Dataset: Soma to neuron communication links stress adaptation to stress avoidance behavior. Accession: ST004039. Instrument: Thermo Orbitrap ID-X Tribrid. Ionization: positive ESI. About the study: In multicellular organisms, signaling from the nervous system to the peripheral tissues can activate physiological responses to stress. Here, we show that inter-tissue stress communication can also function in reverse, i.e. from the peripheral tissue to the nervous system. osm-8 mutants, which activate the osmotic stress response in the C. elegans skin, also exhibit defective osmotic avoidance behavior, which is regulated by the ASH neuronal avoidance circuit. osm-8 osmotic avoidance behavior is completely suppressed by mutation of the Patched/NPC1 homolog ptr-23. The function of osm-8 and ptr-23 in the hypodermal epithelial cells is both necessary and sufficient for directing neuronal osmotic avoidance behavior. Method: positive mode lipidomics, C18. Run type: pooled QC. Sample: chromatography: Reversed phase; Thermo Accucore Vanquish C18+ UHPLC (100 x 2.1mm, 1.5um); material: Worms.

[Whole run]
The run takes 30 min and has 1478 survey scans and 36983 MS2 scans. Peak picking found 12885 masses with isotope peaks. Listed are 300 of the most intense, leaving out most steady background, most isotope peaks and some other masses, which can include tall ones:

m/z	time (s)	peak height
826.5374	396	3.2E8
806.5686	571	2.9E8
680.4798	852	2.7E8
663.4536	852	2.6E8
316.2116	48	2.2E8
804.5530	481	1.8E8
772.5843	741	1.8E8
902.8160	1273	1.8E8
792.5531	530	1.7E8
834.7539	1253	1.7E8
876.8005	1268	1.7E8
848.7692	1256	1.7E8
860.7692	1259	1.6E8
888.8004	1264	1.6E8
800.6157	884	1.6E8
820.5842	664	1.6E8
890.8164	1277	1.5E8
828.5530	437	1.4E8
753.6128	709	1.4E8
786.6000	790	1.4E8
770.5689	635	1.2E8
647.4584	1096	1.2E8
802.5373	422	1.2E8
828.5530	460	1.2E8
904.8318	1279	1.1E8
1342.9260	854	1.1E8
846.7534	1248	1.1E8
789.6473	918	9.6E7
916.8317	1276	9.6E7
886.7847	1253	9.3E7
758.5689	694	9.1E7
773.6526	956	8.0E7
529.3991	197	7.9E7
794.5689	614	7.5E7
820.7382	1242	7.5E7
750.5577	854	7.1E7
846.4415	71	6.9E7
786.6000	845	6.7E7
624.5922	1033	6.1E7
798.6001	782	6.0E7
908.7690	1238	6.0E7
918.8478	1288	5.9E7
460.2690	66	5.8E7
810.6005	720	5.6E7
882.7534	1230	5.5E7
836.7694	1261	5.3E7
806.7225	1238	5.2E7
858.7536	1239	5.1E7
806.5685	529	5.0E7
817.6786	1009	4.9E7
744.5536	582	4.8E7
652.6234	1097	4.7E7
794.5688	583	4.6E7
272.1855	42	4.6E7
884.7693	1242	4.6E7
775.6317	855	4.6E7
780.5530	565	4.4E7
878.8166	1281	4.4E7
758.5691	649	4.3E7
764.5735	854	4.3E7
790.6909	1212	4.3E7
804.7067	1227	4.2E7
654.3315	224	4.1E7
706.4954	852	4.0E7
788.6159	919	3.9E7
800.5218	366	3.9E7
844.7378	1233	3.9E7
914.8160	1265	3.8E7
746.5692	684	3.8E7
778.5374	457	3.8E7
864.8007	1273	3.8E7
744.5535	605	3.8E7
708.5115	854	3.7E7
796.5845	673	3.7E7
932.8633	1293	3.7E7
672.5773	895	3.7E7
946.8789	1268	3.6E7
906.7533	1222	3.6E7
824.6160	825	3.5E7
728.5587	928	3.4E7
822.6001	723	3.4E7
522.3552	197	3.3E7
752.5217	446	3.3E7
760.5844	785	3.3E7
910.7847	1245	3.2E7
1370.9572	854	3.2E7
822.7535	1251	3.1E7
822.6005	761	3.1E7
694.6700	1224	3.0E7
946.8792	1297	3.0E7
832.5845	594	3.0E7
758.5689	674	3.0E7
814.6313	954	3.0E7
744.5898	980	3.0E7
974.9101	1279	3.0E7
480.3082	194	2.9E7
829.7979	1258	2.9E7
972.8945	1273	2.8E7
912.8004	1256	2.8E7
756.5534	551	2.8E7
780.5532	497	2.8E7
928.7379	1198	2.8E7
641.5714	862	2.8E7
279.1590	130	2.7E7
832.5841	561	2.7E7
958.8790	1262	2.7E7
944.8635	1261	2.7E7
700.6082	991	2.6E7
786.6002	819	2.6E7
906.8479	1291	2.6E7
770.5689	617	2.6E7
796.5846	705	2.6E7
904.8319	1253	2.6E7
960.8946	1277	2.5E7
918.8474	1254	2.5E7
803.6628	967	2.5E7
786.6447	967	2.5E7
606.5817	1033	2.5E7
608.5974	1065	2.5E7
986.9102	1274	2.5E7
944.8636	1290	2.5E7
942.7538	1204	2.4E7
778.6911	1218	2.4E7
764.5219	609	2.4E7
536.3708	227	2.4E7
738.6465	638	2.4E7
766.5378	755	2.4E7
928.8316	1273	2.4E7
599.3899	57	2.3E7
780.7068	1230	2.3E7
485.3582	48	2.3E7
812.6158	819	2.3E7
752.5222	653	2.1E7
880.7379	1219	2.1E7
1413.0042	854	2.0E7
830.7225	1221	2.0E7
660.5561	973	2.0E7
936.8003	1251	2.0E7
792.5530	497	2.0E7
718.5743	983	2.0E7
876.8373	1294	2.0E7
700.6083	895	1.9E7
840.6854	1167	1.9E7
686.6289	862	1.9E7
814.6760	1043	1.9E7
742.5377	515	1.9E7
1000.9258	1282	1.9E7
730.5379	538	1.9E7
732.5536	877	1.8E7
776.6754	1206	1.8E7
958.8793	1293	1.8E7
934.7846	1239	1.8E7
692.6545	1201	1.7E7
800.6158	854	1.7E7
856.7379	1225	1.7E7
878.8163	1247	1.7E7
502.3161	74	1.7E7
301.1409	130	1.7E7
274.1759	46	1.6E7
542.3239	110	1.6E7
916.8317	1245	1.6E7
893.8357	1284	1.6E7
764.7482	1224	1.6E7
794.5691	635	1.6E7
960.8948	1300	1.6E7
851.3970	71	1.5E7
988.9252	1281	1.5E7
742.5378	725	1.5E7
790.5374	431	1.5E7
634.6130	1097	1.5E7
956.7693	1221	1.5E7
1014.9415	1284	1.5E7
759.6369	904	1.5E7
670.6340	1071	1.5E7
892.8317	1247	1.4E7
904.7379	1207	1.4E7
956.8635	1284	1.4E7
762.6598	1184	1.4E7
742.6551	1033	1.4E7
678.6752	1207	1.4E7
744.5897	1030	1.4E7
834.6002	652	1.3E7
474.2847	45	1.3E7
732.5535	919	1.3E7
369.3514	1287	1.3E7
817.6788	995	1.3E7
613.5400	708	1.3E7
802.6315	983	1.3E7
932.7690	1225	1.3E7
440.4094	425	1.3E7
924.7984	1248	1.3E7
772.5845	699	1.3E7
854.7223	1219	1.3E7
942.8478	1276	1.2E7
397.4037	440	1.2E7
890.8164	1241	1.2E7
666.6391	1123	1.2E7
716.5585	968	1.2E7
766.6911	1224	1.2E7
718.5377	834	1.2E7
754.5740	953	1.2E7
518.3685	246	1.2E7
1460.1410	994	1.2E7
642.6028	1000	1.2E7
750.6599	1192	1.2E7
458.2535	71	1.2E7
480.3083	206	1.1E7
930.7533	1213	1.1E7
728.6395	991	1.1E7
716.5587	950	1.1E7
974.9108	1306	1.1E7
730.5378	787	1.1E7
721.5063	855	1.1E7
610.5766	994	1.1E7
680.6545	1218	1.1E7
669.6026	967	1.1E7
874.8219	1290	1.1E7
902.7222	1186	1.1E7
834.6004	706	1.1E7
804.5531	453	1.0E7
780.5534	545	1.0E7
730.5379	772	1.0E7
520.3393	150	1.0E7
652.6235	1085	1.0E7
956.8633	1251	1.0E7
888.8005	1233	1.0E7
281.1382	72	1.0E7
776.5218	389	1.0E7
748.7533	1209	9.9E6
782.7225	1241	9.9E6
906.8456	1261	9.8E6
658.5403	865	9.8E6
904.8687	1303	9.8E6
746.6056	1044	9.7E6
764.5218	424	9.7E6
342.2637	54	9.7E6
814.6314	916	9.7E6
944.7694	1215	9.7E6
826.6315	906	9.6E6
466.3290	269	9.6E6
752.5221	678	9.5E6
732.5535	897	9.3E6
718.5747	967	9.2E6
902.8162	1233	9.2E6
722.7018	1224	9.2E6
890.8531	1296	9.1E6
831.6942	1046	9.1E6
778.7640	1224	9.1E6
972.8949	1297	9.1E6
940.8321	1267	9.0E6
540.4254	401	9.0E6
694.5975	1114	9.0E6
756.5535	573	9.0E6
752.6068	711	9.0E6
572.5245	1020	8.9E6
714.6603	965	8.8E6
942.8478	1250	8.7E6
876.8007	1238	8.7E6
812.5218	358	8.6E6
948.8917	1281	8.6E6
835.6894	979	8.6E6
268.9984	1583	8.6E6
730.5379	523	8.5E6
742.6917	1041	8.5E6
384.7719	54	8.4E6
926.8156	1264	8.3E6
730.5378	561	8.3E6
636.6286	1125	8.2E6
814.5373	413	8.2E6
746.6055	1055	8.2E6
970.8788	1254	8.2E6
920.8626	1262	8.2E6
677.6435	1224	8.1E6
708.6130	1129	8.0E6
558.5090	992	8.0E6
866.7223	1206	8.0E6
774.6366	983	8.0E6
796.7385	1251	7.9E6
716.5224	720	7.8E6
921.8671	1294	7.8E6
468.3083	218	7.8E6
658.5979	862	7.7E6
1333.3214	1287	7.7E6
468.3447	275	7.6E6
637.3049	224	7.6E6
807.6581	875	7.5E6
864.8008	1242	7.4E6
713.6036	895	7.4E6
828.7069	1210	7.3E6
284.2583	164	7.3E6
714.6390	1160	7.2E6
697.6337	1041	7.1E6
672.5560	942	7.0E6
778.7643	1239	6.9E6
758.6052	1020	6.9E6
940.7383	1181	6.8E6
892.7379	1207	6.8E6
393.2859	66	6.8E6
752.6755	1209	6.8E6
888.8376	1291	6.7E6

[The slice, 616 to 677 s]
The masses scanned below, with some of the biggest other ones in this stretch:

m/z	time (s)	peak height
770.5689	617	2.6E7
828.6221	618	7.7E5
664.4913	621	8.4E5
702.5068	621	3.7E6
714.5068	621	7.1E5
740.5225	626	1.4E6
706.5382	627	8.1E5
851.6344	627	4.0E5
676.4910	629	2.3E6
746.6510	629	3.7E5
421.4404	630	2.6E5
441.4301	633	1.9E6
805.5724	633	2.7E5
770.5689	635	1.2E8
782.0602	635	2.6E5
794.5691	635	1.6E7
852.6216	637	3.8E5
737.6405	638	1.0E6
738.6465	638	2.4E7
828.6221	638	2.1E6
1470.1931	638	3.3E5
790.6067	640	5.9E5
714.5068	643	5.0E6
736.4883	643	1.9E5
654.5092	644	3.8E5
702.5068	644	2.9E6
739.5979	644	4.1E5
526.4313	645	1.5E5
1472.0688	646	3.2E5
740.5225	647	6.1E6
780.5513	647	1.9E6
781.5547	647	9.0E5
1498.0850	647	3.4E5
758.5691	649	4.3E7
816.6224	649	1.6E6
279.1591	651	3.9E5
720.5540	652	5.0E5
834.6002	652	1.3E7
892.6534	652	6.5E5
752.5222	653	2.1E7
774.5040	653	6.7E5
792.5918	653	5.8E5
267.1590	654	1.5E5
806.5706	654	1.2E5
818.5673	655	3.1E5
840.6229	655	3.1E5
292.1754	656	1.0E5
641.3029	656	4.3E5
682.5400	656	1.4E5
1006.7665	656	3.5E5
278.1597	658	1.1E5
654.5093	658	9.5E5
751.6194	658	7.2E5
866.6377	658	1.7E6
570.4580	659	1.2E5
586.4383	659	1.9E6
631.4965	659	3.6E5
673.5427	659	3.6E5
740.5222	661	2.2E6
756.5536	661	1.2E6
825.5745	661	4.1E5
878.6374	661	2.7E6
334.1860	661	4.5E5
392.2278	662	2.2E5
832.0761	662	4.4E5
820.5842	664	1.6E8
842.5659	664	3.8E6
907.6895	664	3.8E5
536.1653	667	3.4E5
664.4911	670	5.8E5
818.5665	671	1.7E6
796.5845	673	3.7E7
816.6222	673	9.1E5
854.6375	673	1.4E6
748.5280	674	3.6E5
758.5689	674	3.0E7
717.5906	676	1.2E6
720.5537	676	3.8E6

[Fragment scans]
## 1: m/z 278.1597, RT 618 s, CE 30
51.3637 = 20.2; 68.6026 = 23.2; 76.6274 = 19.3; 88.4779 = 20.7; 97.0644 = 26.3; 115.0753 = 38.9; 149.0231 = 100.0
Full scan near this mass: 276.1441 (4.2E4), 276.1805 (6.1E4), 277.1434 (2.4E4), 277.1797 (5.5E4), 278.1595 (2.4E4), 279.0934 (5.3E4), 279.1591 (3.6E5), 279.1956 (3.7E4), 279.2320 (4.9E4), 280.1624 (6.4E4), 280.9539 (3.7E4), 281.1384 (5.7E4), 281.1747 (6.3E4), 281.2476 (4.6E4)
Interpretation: Tentative composition C12H24NO6+. This spectrum alone may not be enough to confirm it.
Peak assignments:
149.0231: C8H5O3+
115.0753: C6H11O2+
97.0644: C6H9O+

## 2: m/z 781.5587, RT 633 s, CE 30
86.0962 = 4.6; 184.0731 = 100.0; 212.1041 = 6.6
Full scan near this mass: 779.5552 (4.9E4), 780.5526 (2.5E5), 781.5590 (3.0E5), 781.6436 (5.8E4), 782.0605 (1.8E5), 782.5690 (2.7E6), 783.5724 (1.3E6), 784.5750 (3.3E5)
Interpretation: [M+H]+ of C44H78NO8P; a weak lead is PE-NMe2(15:0/22:5(7Z,10Z,13Z,16Z,19Z)), CCC=CCC=CCC=CCC=CCC=CCCCCCC(=O)OC(COC(=O)CCCCCCCCCCCCCC)COP(=O)(O)OCCN(C)C or something close to it. What was isolated is the M+1 isotope of that ion.

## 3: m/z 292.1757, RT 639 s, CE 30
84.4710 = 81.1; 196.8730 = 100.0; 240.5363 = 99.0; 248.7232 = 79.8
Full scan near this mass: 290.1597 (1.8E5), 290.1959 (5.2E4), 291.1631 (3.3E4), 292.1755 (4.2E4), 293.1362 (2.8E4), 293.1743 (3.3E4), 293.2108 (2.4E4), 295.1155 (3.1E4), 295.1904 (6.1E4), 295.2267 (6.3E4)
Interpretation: Tentative composition C13H26NO6+. This ion alone may not settle the call. Much of the strong signal is not assigned to this ion.

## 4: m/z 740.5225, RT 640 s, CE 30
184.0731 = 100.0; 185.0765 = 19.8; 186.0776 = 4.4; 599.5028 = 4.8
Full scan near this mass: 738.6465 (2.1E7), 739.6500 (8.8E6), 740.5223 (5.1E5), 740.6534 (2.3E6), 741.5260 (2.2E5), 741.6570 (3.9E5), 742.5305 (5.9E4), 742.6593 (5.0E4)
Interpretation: Ion C41H75NO8P+, likely [M+H]+ of C41H74NO8P; structure open.
Peak assignments:
599.5028: C39H67O4+
184.0731: C5H15NO4P+

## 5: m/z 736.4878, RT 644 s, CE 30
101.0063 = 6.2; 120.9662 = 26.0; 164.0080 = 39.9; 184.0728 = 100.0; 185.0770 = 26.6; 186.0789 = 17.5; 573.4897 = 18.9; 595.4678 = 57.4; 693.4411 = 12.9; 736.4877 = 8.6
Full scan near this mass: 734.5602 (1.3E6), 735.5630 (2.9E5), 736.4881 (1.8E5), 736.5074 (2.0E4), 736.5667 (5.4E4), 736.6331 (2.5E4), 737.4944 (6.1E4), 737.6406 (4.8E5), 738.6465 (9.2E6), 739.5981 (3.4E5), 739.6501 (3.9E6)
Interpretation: Composition C39H72NNaO8P+; not identified further. Class: Glycerophospholipids.
Peak assignments:
736.4877: C39H72NNaO8P+ precursor
595.4678: C37H64NaO4+
164.0080: C2H8NNaO4P+

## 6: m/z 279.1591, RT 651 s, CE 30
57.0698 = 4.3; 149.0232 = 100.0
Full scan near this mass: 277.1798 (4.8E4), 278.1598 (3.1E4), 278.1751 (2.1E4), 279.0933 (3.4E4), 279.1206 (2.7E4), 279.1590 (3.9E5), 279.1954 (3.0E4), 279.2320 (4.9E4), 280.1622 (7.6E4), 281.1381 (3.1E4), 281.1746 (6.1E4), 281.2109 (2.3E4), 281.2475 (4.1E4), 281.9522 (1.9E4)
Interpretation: [M+H]+ of C16H22O4; a weak lead is Dibutyl phthalate, CCCCOC(=O)c1ccccc1C(=O)OCCCC or something close to it.
Ranked candidates for C16H22O4 [M+H]+:
Dibutyl phthalate, CCCCOC(=O)c1ccccc1C(=O)OCCCC (0.32)
Diisobutyl phthalate, CC(C)COC(=O)c1ccccc1C(=O)OCC(C)C (0.09)
Octyl hydrogen phthalate, CCCCCCCCOC(=O)c1ccccc1C(=O)O (0.06)
none of these (0.53)
Peak assignments:
149.0232: C8H5O3+
57.0698: C4H9+

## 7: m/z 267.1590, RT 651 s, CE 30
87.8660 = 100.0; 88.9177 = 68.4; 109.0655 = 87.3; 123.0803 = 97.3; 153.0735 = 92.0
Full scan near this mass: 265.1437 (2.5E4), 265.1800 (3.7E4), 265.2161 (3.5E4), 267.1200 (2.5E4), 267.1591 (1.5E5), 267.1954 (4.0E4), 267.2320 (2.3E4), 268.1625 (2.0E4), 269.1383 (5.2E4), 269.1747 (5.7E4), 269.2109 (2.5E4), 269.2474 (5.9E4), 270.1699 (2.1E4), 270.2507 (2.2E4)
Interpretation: Composition C15H23O4+; not identified further. This scan alone may not settle the call. Much of the strong signal is not assigned to this ion.

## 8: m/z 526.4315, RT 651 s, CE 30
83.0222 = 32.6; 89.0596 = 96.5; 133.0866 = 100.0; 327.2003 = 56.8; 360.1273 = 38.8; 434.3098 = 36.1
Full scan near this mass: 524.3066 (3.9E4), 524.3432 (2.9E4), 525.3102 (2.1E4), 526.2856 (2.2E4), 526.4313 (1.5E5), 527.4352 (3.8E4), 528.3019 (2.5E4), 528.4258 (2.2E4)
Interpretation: Tentative composition C27H60NO8+. This scan alone may not settle the call.
Peak assignments:
327.2003: C14H31O8+

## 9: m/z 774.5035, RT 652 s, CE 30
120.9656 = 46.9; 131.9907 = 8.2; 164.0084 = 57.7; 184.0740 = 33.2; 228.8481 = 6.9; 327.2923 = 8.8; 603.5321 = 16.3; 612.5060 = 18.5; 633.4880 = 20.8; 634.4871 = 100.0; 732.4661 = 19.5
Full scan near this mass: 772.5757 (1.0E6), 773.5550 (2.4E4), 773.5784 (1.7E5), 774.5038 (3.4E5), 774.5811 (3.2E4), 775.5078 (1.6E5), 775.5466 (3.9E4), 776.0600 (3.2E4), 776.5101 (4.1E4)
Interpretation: Tentative composition C42H74NNaO8P+.

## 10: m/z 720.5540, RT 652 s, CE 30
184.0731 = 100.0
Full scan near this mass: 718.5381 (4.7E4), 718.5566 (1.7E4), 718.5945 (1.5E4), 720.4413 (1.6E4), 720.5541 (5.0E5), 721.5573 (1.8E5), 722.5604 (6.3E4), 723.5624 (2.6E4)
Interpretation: Fragments are those of a phosphatidylcholine. Mass fits PC 31:0, C39H78NO8P, as [M+H]+. Only the total of carbons and double bonds is known.
Peak assignments:
184.0731: C5H15NO4P+

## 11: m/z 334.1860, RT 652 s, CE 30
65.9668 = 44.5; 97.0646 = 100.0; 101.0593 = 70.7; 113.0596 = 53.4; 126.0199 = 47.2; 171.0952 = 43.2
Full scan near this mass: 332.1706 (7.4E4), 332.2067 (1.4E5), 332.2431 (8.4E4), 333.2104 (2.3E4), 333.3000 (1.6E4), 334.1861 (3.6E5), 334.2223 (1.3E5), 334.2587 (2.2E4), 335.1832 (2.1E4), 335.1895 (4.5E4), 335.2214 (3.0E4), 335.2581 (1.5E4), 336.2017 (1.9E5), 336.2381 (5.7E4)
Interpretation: Tentative composition C15H28NO7+. This scan alone may not settle the call.
Peak assignments:
113.0596: C6H9O2+
101.0593: C5H9O2+
97.0646: C6H9O+

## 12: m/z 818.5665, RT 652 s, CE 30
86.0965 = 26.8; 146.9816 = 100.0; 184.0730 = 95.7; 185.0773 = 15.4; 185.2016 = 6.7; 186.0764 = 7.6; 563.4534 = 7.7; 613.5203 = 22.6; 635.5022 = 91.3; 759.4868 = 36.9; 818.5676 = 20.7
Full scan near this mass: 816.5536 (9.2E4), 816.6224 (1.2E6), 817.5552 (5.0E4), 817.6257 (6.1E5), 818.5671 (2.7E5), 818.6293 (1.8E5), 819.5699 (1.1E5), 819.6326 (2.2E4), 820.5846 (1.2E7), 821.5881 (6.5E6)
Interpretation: Tentative composition C45H82NNaO8P+.
Peak assignments:
818.5676: C45H82NNaO8P+ precursor
635.5022: C42H67O4+
613.5203: C43H67NO+•
146.9816: C2H5NaO4P+
86.0965: C5H12N+

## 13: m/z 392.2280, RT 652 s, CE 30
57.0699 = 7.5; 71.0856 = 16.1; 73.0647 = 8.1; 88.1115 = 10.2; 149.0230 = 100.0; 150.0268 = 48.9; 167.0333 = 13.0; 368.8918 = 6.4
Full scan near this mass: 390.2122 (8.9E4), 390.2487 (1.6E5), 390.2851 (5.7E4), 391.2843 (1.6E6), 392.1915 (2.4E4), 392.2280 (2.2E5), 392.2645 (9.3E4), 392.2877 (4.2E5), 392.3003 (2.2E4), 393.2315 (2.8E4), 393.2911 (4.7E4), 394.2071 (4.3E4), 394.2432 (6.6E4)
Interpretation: Tentative composition C18H34NO8+. This spectrum alone may not be enough to confirm it. The spectrum may be mixed.
Peak assignments:
167.0333: C8H7O4+
149.0230: C8H5O3+
73.0647: C4H9O+
71.0856: C5H11+
57.0699: C4H9+

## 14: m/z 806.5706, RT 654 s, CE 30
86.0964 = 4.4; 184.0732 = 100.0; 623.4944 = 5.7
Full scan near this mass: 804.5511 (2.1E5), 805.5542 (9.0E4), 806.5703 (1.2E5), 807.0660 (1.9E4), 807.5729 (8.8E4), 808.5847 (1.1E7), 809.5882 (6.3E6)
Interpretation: Ion C46H81NO8P+, likely [M+H]+ of C46H80NO8P; structure open.
Peak assignments:
184.0732: C5H15NO4P+
86.0964: C5H12N+

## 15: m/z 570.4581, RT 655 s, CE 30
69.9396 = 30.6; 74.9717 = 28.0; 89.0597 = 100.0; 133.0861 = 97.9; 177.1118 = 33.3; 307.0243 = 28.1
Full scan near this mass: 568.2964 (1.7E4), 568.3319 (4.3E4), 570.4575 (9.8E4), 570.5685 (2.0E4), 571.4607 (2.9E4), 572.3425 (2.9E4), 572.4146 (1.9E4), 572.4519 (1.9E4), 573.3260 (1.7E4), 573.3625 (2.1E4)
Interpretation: Ion C29H64NO9+, likely [M+NH4]+ of C29H60O9; structure open.
Ranked candidates for C29H60O9 [M+NH4]+:
CCCCCCCCCCCC(C)OCCOCCOCCOCCOCCOCCOCCOCCO (0.26)
CCCCCCCCCCCCCOCCOCCOCCOCCOCCOCCOCCOCCO (0.14)
CCCCCCCCCCC(CC)OCCOCCOCCOCCOCCOCCOCCOCCO (in silico) (0.04)
CCCCCCC(CCCCCC)OCCOCCOCCOCCOCCOCCOCCOCCO (in silico) (0.03)
none of these (0.53)
Peak assignments:
177.1118: C8H17O4+
133.0861: C6H13O3+
89.0597: C4H9O2+

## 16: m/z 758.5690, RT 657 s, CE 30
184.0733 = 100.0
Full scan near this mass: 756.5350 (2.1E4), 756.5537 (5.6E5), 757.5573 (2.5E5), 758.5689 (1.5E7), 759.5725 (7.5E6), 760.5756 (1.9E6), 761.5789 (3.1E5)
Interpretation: Lipid PC 34:2 (C42H80NO8P, [M+H]+); chains and positions are not fixed.
Peak assignments:
184.0733: C5H15NO4P+

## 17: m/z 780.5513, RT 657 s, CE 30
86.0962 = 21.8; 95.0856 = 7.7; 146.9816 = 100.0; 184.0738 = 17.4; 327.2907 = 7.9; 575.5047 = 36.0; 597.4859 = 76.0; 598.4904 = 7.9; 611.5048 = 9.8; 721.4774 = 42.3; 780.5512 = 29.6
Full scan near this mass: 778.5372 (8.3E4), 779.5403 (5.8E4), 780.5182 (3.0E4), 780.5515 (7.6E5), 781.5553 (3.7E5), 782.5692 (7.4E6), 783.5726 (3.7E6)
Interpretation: Ion C42H80NNaO8P+, likely [M+Na]+ of C42H80NO8P; structure open. Class: Glycerophospholipids.
Peak assignments:
780.5512: C42H80NNaO8P+ precursor
721.4774: C39H71NaO8P+
575.5047: C40H65NO+•
146.9816: C2H5NaO4P+
95.0856: C7H11+
86.0962: C5H12N+

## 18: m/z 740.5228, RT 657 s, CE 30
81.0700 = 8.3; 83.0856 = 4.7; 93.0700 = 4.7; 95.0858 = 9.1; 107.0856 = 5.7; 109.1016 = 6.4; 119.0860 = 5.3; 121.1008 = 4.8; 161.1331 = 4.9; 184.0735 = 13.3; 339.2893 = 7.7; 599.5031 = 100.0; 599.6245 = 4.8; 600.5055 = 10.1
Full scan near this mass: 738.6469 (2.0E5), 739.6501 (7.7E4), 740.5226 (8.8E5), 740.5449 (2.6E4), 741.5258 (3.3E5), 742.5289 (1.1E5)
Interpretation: Composition C41H75NO8P+; not identified further.
Peak assignments:
599.5031: C39H67O4+
339.2893: C21H39O3+
184.0735: C5H15NO4P+
161.1331: C12H17+
121.1008: C9H13+
119.0860: C9H11+
109.1016: C8H13+
107.0856: C8H11+
95.0858: C7H11+
93.0700: C7H9+
83.0856: C6H11+
81.0700: C6H9+

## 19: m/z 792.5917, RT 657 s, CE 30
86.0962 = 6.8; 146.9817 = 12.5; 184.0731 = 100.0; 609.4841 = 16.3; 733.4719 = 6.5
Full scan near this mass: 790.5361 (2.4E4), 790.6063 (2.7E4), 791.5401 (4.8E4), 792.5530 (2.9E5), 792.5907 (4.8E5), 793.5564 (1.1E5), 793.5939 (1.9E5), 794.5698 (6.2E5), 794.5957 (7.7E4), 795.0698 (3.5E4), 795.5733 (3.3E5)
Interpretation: Lipid PC O-38:6 (C46H82NO7P, [M+H]+); chains and positions are not fixed.
Peak assignments:
609.4841: C33H70O7P+
184.0731: C5H15NO4P+
86.0962: C5H12N+

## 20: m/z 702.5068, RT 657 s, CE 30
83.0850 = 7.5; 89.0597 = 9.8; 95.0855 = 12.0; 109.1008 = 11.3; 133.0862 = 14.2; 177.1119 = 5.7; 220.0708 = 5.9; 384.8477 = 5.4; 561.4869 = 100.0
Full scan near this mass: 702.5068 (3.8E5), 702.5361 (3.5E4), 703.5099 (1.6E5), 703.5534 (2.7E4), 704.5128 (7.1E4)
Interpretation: Fragments are those of a phosphatidylethanolamine. Mass fits PE 33:2, C38H72NO8P, as [M+H]+. Only the total of carbons and double bonds is known.
Peak assignments:
561.4869: C36H65O4+
109.1008: C8H13+
95.0855: C7H11+
83.0850: C6H11+

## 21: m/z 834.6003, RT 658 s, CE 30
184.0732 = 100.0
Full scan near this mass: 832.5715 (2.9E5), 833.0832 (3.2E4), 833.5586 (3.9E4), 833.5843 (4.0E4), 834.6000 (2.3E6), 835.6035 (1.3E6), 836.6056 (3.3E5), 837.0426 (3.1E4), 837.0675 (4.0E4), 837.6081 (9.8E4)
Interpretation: Lipid PC 40:6 (C48H84NO8P, [M+H]+); chains and positions are not fixed.
Peak assignments:
184.0732: C5H15NO4P+

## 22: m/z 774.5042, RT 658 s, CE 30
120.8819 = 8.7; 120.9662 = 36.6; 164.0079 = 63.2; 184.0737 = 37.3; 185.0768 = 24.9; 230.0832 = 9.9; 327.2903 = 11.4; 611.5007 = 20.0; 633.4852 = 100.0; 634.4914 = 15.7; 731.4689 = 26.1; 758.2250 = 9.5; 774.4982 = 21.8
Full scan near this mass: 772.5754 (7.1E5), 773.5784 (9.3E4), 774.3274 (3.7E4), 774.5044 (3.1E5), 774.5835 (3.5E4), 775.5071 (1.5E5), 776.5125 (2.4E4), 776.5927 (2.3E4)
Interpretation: Composition C42H74NNaO8P+; not identified further.
Peak assignments:
774.4982: C42H74NNaO8P+ precursor
164.0079: C2H8NNaO4P+

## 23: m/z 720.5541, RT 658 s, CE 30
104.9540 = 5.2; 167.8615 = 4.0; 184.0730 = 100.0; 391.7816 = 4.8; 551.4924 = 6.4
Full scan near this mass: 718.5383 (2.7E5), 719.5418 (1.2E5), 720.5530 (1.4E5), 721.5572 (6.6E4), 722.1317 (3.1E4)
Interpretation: PC 31:0, C39H78NO8P, [M+H]+; phosphatidylcholine by its class-specific fragments. Only the total of carbons and double bonds is known.
Peak assignments:
184.0730: C5H15NO4P+

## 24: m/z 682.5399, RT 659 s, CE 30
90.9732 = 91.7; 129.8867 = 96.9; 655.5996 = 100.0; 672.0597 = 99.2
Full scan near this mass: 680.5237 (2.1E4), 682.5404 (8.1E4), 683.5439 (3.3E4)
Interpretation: Reads as inorganic or metal-containing ion.

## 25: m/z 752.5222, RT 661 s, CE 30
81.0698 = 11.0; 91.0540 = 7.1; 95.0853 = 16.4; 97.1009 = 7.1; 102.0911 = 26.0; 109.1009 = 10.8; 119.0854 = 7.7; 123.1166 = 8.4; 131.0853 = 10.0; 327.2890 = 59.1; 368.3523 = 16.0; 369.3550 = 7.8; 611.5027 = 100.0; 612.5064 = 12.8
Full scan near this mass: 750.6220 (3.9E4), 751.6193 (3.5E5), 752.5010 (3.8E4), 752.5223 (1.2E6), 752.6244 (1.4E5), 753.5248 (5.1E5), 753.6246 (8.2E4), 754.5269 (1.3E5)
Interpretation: Lipid: PE 37:5 (C42H74NO8P, [M+H]+).
Peak assignments:
611.5027: C40H67O4+
368.3523: C23H46NO2+
327.2890: C20H39O3+
131.0853: C10H11+
123.1166: C9H15+
119.0854: C9H11+
109.1009: C8H13+
102.0911: C5H12NO+
97.1009: C7H13+
95.0853: C7H11+
91.0540: C7H7+
81.0698: C6H9+

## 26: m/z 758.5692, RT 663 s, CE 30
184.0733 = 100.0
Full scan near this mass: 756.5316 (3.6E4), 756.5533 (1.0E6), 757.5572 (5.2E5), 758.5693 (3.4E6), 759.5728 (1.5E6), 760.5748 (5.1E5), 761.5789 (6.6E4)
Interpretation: Lipid PC 34:2 (C42H80NO8P, [M+H]+); chains and positions are not fixed.
Peak assignments:
184.0733: C5H15NO4P+

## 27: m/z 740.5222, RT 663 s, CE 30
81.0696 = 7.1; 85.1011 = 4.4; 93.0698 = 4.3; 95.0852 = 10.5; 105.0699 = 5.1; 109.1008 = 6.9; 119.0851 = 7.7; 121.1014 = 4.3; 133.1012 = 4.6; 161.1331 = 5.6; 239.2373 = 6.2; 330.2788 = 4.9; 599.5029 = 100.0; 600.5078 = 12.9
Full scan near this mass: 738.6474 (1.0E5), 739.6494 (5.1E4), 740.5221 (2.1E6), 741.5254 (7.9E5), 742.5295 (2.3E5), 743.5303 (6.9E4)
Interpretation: PE 36:4, C41H74NO8P, [M+H]+; phosphatidylethanolamine by its class-specific fragments.
Peak assignments:
599.5029: C39H67O4+
330.2788: C22H36NO+
239.2373: C16H31O+
161.1331: C12H17+
133.1012: C10H13+
121.1014: C9H13+
119.0851: C9H11+
109.1008: C8H13+
105.0699: C8H9+
95.0852: C7H11+
93.0698: C7H9+
85.1011: C6H13+
81.0696: C6H9+

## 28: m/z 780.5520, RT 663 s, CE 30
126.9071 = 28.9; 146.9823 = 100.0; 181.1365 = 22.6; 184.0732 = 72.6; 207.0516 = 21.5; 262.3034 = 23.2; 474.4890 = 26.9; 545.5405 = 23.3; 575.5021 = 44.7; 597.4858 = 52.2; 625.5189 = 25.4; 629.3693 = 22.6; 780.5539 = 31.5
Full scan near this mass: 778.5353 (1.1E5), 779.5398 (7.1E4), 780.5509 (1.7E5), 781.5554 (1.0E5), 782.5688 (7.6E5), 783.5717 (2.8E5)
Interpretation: Lipid PC 34:2 (C42H80NO8P, [M+Na]+); chains and positions are not fixed. This ion alone may not settle the call.
Peak assignments:
780.5539: C42H80NNaO8P+ precursor
625.5189: C41H69O4+
575.5021: C37H67O4+
207.0516: C10H9NO4+•
146.9823: C2H5NaO4P+

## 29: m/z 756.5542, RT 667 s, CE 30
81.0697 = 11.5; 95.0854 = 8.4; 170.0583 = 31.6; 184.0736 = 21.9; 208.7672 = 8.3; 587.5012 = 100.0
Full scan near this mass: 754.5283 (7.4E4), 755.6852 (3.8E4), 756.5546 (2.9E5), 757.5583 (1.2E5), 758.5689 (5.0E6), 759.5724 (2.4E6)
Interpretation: Ion C42H79NO8P+, likely [M+H]+ of C42H78NO8P; structure open.
Peak assignments:
587.5012: C38H67O4+
184.0736: C5H15NO4P+
170.0583: C4H13NO4P+
95.0854: C7H11+
81.0697: C6H9+

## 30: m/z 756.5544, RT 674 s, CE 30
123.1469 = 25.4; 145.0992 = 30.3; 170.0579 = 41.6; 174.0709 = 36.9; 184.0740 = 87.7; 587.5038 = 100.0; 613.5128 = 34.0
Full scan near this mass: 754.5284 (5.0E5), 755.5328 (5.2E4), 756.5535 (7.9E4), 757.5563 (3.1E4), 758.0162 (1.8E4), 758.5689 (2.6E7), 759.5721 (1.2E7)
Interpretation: Lipid: PC 34:3 (C42H78NO8P, [M+H]+).
Peak assignments:
587.5038: C38H67O4+
170.0579: C4H13NO4P+

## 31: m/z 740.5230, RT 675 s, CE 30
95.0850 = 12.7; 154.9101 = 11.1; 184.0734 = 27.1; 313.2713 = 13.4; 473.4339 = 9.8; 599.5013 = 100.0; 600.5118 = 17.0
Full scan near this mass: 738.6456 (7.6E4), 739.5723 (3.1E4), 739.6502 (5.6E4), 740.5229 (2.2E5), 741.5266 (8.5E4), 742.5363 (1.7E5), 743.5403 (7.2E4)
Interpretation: Composition C41H75NO8P+; not identified further. Class: Glycerophospholipids.
Peak assignments:
600.5118: C35H71NO4P+
599.5013: C39H67O4+
473.4339: C32H57O2+
184.0734: C5H15NO4P+
95.0850: C7H11+

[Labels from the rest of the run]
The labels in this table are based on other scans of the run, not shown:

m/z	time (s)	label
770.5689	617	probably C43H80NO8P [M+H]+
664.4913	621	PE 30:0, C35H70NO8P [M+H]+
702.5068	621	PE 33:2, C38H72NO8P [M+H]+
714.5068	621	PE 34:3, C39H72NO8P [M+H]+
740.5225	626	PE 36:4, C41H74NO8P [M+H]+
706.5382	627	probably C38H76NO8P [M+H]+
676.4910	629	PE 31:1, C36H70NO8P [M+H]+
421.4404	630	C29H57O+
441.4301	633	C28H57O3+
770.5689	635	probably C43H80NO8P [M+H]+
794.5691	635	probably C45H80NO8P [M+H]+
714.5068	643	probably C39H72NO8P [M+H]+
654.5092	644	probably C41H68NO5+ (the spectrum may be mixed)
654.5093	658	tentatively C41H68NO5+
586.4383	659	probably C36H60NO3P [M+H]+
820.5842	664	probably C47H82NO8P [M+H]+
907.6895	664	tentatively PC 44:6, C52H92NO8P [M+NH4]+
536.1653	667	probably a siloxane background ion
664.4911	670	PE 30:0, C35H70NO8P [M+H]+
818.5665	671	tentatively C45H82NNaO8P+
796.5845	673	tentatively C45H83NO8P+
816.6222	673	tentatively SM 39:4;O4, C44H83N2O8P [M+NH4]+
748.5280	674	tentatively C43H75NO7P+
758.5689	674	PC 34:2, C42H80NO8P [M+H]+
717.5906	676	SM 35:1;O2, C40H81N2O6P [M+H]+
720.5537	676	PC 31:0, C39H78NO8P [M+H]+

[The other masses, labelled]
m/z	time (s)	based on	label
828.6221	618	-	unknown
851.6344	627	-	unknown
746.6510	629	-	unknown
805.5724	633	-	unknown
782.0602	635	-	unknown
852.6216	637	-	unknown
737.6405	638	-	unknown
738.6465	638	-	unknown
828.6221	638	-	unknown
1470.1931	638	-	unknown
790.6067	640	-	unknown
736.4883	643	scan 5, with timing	probably [M+Na]+ of the molecule that gives 714.5068 (C39H72NO8P)
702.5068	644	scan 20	PE 33:2, C38H72NO8P [M+H]+
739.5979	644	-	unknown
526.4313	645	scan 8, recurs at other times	tentatively C27H60NO8+ (perhaps background, or a peak's tail)
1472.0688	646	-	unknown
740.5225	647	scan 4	probably C41H74NO8P [M+H]+
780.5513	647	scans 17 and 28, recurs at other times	likely PC 34:2, C42H80NO8P [M+Na]+ (perhaps background, or a peak's tail)
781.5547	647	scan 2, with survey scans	probably an isotope peak of 780.5513
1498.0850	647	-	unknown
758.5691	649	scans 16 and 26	PC 34:2, C42H80NO8P [M+H]+
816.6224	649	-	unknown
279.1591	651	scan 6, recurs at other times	tentatively Dibutyl phthalate or an isomer, C16H22O4 [M+H]+, usually a lab contaminant (perhaps background, or a peak's tail)
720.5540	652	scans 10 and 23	PC 31:0, C39H78NO8P [M+H]+
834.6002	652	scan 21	PC 40:6, C48H84NO8P [M+H]+
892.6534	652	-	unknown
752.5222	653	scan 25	PE 37:5, C42H74NO8P [M+H]+
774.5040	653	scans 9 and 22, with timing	probably [M+Na]+ of the molecule that gives 752.5222 (PE 37:5)
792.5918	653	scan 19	PC O-38:6, C46H82NO7P [M+H]+
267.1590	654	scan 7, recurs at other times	probably C15H23O4+ (the spectrum may be mixed) (perhaps background, or a peak's tail)
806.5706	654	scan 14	probably C46H80NO8P [M+H]+
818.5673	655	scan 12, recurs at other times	tentatively C45H82NNaO8P+ (perhaps background, or a peak's tail)
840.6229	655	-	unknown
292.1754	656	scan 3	tentatively C13H26NO6+ (the spectrum may be mixed)
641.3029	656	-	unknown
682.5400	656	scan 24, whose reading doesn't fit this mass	unknown
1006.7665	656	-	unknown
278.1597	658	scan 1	tentatively C12H24NO6+
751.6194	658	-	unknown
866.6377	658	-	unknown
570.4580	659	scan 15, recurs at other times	probably C29H60O9 [M+NH4]+ (perhaps background, or a peak's tail)
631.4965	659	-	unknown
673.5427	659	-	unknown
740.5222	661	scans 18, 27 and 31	PE 36:4, C41H74NO8P [M+H]+
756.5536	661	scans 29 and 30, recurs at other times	PC 34:3, C42H78NO8P [M+H]+ (perhaps background, or a peak's tail)
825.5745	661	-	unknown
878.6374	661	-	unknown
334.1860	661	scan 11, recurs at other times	tentatively C15H28NO7+ (perhaps background, or a peak's tail)
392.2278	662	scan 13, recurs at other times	tentatively C18H34NO8+ (the spectrum may be mixed) (perhaps background, or a peak's tail)
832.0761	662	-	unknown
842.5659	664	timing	probably [M+Na]+ of the molecule that gives 820.5842 (C47H82NO8P)
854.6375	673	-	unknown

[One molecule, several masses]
- At 643 s, 2 masses probably come from one molecule, C39H72NO8P: 714.5068 [M+H]+ and 736.4883 [M+Na]+.
- At 653 s, 2 masses probably come from one molecule, PE 37:5 (C42H74NO8P): 752.5222 [M+H]+ and 774.5040 [M+Na]+.
- At 664 s, 2 masses probably come from one molecule, C47H82NO8P: 820.5842 [M+H]+ and 842.5659 [M+Na]+.